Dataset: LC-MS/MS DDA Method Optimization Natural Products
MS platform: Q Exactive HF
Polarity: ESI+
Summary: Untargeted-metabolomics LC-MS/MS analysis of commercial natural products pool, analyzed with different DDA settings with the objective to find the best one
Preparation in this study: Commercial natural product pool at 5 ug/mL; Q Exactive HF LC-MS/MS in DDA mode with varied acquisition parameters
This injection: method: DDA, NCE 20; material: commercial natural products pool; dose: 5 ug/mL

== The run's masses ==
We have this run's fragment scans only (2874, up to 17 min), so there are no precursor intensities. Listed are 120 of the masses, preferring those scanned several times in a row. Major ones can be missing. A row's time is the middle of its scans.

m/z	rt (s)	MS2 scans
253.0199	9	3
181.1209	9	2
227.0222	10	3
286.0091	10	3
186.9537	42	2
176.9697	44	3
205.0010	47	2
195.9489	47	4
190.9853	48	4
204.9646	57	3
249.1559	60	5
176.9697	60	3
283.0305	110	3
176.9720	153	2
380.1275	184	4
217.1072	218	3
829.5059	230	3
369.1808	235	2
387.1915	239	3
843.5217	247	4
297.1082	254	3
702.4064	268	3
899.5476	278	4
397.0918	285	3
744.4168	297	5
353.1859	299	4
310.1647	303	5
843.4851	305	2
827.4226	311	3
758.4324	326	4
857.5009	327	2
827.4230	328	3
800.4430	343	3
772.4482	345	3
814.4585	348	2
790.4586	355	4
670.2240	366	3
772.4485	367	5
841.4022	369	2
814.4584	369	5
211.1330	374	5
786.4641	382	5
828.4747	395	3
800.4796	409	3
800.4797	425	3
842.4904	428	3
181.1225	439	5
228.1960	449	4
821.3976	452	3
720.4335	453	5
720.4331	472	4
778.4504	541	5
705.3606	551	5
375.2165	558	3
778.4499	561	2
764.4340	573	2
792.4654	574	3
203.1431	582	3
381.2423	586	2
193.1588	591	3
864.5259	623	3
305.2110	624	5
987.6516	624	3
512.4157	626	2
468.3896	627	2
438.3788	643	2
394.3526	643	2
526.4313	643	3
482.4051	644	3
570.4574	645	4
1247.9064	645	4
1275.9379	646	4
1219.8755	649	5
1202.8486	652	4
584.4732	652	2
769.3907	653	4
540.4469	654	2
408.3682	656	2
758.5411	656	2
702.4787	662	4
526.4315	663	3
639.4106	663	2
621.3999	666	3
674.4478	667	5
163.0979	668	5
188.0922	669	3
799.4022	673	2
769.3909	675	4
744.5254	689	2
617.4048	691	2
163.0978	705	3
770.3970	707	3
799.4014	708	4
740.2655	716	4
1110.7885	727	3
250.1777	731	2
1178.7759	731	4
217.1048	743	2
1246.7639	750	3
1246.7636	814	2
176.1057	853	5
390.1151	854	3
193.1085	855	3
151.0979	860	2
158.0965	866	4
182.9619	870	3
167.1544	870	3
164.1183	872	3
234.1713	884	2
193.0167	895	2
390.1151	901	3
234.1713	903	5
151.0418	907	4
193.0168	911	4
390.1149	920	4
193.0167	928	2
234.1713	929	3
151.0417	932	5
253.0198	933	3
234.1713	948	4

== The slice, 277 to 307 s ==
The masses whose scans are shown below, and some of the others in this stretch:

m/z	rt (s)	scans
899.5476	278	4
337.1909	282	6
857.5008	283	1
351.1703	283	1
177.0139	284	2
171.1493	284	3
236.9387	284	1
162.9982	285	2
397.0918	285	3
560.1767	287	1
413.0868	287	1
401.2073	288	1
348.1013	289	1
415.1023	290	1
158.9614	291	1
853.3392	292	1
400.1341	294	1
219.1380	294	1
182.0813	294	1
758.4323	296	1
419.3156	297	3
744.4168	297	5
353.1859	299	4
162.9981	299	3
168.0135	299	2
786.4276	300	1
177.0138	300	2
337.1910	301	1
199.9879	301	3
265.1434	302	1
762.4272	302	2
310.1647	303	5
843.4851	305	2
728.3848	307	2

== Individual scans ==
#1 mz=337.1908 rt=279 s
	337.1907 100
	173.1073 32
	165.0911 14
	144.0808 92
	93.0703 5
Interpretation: Ion formula C21H25N2O2+; adduct and structure open. Class: Ibogan-type alkaloids.
Annotated peaks:
337.1907 C21H25N2O2+ precursor
173.1073 C11H13N2+
165.0911 C10H13O2+
144.0808 C10H10N+
93.0703 C7H9+

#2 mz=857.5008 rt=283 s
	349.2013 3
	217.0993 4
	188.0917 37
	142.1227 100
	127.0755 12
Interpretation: Best ion formula, uncertain: C43H73N2O15+. Class: Organooxygen compounds.
Annotated peaks:
188.0917 C8H14NO4+
142.1227 C8H16NO+
127.0755 C7H11O2+

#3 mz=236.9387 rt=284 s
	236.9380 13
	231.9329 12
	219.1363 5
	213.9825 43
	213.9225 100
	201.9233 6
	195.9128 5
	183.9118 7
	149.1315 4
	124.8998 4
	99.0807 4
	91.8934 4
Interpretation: Likely inorganic or metal-containing ion.

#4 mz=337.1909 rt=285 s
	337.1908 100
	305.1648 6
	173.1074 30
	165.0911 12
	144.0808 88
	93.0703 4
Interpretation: Ion formula C21H25N2O2+; adduct and structure open.
Annotated peaks:
337.1908 C21H25N2O2+ precursor
305.1648 C20H21N2O+ (loss of CH4O)
173.1074 C11H13N2+
165.0911 C10H13O2+
144.0808 C10H10N+
93.0703 C7H9+

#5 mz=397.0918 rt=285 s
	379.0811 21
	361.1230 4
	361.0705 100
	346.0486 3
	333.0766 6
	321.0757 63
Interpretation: Ion formula C21H17O8+; adduct and structure open.
Annotated peaks:
379.0811 C21H15O7+ (loss of H2O)
361.0705 C21H13O6+ (loss of 2 H2O)
333.0766 C20H13O5+ (loss of CH2O2 + H2O)
321.0757 C19H13O5+ (loss of C2H4O3)

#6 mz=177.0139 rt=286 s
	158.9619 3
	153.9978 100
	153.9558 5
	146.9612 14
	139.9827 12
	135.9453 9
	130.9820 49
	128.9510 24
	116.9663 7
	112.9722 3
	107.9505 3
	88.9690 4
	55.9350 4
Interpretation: Likely inorganic or metal-containing ion.

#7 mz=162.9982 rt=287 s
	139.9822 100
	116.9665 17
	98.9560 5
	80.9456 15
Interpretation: Likely inorganic or metal-containing ion.

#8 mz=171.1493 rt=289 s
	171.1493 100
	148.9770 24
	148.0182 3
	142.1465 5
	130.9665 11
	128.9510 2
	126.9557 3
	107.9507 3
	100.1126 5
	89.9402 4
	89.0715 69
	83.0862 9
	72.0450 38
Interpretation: Tentatively 3-Cyclohexyl-1,1-dimethylurea, CN(C)C(=O)NC1CCCCC1 (C9H18N2O, [M+H]+).
Annotated peaks:
171.1493 C9H19N2O+ precursor
100.1126 C6H14N+ (loss of C3H5NO)
89.0715 C3H9N2O+ (loss of C6H10)
83.0862 C6H11+ (loss of C3H8N2O)
72.0450 C3H6NO+ (loss of C6H13N)
Possible structures for C9H18N2O [M+H]+ (probability):
3-Cyclohexyl-1,1-dimethylurea, CN(C)C(=O)NC1CCCCC1 (58%)
something else (42%)

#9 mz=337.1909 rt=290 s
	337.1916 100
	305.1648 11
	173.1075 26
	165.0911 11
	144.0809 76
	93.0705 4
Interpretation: Ion formula C21H25N2O2+; adduct and structure open.
Annotated peaks:
337.1916 C21H25N2O2+ precursor
305.1648 C20H21N2O+ (loss of CH4O)
173.1075 C11H13N2+
165.0911 C10H13O2+
144.0809 C10H10N+
93.0705 C7H9+

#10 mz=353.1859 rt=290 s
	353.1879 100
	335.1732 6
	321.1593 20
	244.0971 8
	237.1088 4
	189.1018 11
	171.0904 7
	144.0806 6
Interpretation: Ion formula C21H25N2O3+; adduct and structure open.
Annotated peaks:
353.1879 C21H25N2O3+ precursor
321.1593 C20H21N2O2+ (loss of CH4O)
244.0971 C14H14NO3+
189.1018 C11H13N2O+
144.0806 C10H10N+
Possible structures for C21H24N2O3 [M+H]+ (probability):
Pandine, CCC1(O)CC2C3C(C(=O)OC)=C4Nc5ccccc5C45CCN(C31)C25 (20%)
CCC1CC2CC(C(=O)OC)=C3Nc4ccccc4C34CCN(C1=O)C24 (5%)
16-hydroxytabersonine, CCC12C=CCN3CCC4(C(=C(C(=O)OC)C1)Nc1cc(O)ccc14)C32 (4%)
something else (71%)

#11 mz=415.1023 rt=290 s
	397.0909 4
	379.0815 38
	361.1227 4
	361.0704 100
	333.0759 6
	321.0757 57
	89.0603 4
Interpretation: Ion formula C21H19O9+; adduct and structure open. Class: Naphthacenes.
Annotated peaks:
397.0909 C21H17O8+ (loss of H2O)
379.0815 C21H15O7+ (loss of 2 H2O)
361.0704 C21H13O6+ (loss of 3 H2O)
333.0759 C20H13O5+
321.0757 C19H13O5+ (loss of C2H6O4)
89.0603 C4H9O2+

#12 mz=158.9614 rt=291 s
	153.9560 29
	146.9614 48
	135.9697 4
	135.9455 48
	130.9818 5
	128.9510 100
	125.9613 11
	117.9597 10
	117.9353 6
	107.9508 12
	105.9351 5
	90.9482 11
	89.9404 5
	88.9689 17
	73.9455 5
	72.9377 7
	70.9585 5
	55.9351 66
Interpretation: Likely salt cluster ion.

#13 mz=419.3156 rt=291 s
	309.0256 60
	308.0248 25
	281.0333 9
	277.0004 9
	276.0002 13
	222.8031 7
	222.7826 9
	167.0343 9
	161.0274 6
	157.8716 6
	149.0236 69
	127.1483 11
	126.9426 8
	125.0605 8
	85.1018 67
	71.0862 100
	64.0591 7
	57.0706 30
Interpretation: C26H43O4+; most likely C26H42O4 as [M+H]+. No structure assigned.
Annotated peaks:
167.0343 C8H7O4+
149.0236 C8H5O3+
127.1483 C9H19+
125.0605 C7H9O2+
85.1018 C6H13+
71.0862 C5H11+
57.0706 C4H9+

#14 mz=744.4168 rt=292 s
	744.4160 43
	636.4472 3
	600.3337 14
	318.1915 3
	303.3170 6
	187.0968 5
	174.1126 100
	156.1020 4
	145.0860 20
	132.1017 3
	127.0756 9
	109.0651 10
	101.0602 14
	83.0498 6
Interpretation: [M+H]+ of C37H61NO14; a weak lead is COC1C(OC(C)=O)CC(=O)OC(C)CC=CC=CC(O)C(C)CC(CC=O)C1OC1OC(C)C(OC2CC(C)(O)C(O)C(C)O2)C(N(C)C)C1O or something close to it. Class: Organooxygen compounds.
Annotated peaks:
744.4160 C37H62NO14+ precursor
187.0968 C9H15O4+
174.1126 C8H16NO3+
156.1020 C8H14NO2+
145.0860 C7H13O3+
127.0756 C7H11O2+
109.0651 C7H9O+
101.0602 C5H9O2+
83.0498 C5H7O+
Possible structures for C37H61NO14 [M+H]+ (probability):
COC1C(OC(C)=O)CC(=O)OC(C)CC=CC=CC(O)C(C)CC(CC=O)C1OC1OC(C)C(OC2CC(C)(O)C(O)C(C)O2)C(N(C)C)C1O (36%)
COC1C(O)CC(=O)OC(C)CC=CC=CC(OC(C)=O)C(C)CC(CC=O)C1OC1OC(C)C(OC2CC(C)(O)C(O)C(C)O2)C(N(C)C)C1O (18%)
something else (46%)

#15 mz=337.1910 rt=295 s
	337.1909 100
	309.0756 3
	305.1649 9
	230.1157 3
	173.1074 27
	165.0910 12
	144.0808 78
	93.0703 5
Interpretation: Ion formula C21H25N2O2+; adduct and structure open.
Annotated peaks:
337.1909 C21H25N2O2+ precursor
305.1649 C20H21N2O+ (loss of CH4O)
173.1074 C11H13N2+
165.0910 C10H13O2+
144.0808 C10H10N+
93.0703 C7H9+

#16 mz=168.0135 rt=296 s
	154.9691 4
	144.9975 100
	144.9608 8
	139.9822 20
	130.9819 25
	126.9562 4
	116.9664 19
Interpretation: Likely inorganic or metal-containing ion.

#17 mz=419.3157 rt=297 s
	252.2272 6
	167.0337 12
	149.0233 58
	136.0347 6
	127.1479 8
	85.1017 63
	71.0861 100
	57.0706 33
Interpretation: C26H43O4+; most likely C26H42O4 as [M+H]+. No structure assigned. Class: Benzene and substituted derivatives.
Annotated peaks:
167.0337 C8H7O4+
149.0233 C8H5O3+
127.1479 C9H19+
85.1017 C6H13+
71.0861 C5H11+
57.0706 C4H9+

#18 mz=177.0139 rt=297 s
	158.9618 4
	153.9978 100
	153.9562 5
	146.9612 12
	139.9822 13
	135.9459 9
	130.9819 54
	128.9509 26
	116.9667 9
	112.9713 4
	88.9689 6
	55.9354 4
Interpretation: Likely inorganic or metal-containing ion.

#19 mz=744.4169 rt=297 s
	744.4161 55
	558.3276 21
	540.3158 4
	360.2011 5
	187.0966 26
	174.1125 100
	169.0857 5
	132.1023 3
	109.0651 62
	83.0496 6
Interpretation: C37H62NO14+; most likely C37H61NO14 as [M+H]+. No structure assigned. Class: Organooxygen compounds.
Annotated peaks:
744.4161 C37H62NO14+ precursor
558.3276 C28H48NO10+
540.3158 C28H46NO9+
360.2011 C17H30NO7+
187.0966 C9H15O4+
174.1125 C8H16NO3+
169.0857 C9H13O3+
109.0651 C7H9O+
83.0496 C5H7O+

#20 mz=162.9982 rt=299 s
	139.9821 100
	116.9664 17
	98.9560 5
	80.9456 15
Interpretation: Likely inorganic or metal-containing ion.

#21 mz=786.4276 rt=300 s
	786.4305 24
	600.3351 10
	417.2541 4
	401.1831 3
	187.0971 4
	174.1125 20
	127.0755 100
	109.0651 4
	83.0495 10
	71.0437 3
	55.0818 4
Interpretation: [M+H]+ of C39H63NO15; a weak lead is Leucomycin A8, COC1C(OC(C)=O)CC(=O)OC(C)CC=CC=CC(O)C(C)CC(CC=O)C1OC1OC(C)C(OC2CC(C)(O)C(OC(C)=O)C(C)O2)C(N(C)C)C1O or something close to it.
Annotated peaks:
786.4305 C39H64NO15+ precursor
187.0971 C9H15O4+
174.1125 C8H16NO3+
127.0755 C7H11O2+
109.0651 C7H9O+
83.0495 C5H7O+
Possible structures for C39H63NO15 [M+H]+ (probability):
Leucomycin A8, COC1C(OC(C)=O)CC(=O)OC(C)CC=CC=CC(O)C(C)CC(CC=O)C1OC1OC(C)C(OC2CC(C)(O)C(OC(C)=O)C(C)O2)C(N(C)C)C1O (21%)
COC1C(OC(C)=O)CC(=O)OC(C)CC=CC=CC(O)C(C)CC(CC=O)C1OC1OC(C)C(OC2CC(C)(OC(C)=O)C(O)C(C)O2)C(N(C)C)C1O (18%)
COC1C(O)CC(=O)OC(C)CC=CC=CC(OC(C)=O)C(C)CC(CC=O)C1OC1OC(C)C(OC2CC(C)(O)C(OC(C)=O)C(C)O2)C(N(C)C)C1O (8%)
something else (53%)

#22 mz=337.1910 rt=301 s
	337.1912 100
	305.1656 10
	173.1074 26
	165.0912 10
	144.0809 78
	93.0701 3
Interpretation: Ion formula C21H25N2O2+; adduct and structure open.
Annotated peaks:
337.1912 C21H25N2O2+ precursor
305.1656 C20H21N2O+ (loss of CH4O)
173.1074 C11H13N2+
165.0912 C10H13O2+
144.0809 C10H10N+

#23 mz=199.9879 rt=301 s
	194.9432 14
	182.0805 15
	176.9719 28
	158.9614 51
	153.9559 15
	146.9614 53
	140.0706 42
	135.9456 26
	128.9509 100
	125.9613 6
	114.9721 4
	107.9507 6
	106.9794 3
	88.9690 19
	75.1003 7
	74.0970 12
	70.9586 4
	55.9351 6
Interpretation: Likely inorganic or metal-containing ion.

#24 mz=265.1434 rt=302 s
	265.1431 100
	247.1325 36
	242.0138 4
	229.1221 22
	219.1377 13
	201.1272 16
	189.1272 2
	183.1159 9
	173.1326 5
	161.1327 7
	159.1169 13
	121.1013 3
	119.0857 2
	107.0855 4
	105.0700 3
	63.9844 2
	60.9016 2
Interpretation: Ion formula C15H21O4+; adduct and structure open.
Annotated peaks:
265.1431 C15H21O4+ precursor
247.1325 C15H19O3+ (loss of H2O)
229.1221 C15H17O2+ (loss of 2 H2O)
219.1377 C14H19O2+ (loss of CH2O2)
201.1272 C14H17O+ (loss of CH2O2 + H2O)
189.1272 C13H17O+ (loss of C2H4O3)
173.1326 C13H17+ (loss of C2H4O4)
161.1327 C12H17+
159.1169 C12H15+
121.1013 C9H13+
119.0857 C9H11+
107.0855 C8H11+
105.0700 C8H9+

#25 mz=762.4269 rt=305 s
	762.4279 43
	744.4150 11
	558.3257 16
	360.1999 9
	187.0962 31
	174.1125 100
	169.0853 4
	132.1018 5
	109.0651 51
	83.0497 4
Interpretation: C37H64NO15+; most likely C37H63NO15 as [M+H]+. No structure assigned.
Annotated peaks:
762.4279 C37H64NO15+ precursor
744.4150 C37H62NO14+ (loss of H2O)
187.0962 C9H15O4+
174.1125 C8H16NO3+
169.0853 C9H13O3+
132.1018 C6H14NO2+
109.0651 C7H9O+
Possible structures for C37H63NO15 [M+H]+ (probability):
COC(C(O)CC(=O)O)C(OC1OC(C)C(OC2CC(C)(O)C(OC(C)=O)C(C)O2)C(N(C)C)C1O)C(CC=O)CC(C)C(O)C=CC=CCC(C)O (in silico) (12%)
COC1C(O)CC(=O)OC(C)CC2OC2CCC(O)C(C)CC(CC=O)C1OC1OC(C)C(OC2CC(C)(O)C(OC(C)=O)C(C)O2)C(N(C)C)C1O (in silico) (4%)
something else (84%)

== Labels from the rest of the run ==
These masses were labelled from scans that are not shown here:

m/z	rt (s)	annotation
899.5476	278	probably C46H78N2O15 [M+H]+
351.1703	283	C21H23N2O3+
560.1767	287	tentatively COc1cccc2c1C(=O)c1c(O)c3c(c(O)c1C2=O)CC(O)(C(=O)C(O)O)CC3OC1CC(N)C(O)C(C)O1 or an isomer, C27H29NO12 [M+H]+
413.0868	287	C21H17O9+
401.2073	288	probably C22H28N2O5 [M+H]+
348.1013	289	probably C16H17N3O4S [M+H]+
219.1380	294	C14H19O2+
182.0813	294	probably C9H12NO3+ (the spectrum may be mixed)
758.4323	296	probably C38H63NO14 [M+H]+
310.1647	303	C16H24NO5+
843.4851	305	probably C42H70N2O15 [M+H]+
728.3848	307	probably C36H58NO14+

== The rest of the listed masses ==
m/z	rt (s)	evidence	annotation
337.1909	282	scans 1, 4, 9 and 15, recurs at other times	C21H25N2O2+ (perhaps background, or a peak's tail)
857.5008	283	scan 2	tentatively C43H73N2O15+
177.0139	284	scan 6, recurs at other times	probably an inorganic or metal-containing ion (perhaps background, or a peak's tail)
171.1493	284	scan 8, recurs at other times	tentatively 3-Cyclohexyl-1,1-dimethylurea, C9H18N2O [M+H]+ (perhaps background, or a peak's tail)
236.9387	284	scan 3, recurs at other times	probably an inorganic or metal-containing ion (perhaps background, or a peak's tail)
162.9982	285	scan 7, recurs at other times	probably an inorganic or metal-containing ion (perhaps background, or a peak's tail)
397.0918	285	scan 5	C21H17O8+
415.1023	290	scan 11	C21H19O9+
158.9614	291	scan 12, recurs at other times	probably a salt cluster ion (perhaps background, or a peak's tail)
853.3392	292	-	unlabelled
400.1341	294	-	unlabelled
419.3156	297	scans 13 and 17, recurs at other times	probably C26H42O4 [M+H]+ (perhaps background, or a peak's tail)
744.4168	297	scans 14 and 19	tentatively COC1C(OC(C)=O)CC(=O)OC(C)CC=CC=CC(O)C(C)CC(CC=O)C1OC1OC(C)C(OC2CC(C)(O)C(O)C(C)O2)C(N(C)C)C1O or an isomer, C37H61NO14 [M+H]+
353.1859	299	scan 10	C21H25N2O3+
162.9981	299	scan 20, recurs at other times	probably an inorganic or metal-containing ion (perhaps background, or a peak's tail)
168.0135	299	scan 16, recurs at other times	probably an inorganic or metal-containing ion (perhaps background, or a peak's tail)
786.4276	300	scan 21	tentatively Leucomycin A8 or an isomer, C39H63NO15 [M+H]+
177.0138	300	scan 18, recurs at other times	probably an inorganic or metal-containing ion (perhaps background, or a peak's tail)
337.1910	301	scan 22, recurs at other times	C21H25N2O2+ (perhaps background, or a peak's tail)
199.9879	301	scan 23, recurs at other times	probably an inorganic or metal-containing ion (perhaps background, or a peak's tail)
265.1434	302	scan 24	C15H21O4+
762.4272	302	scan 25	probably C37H63NO15 [M+H]+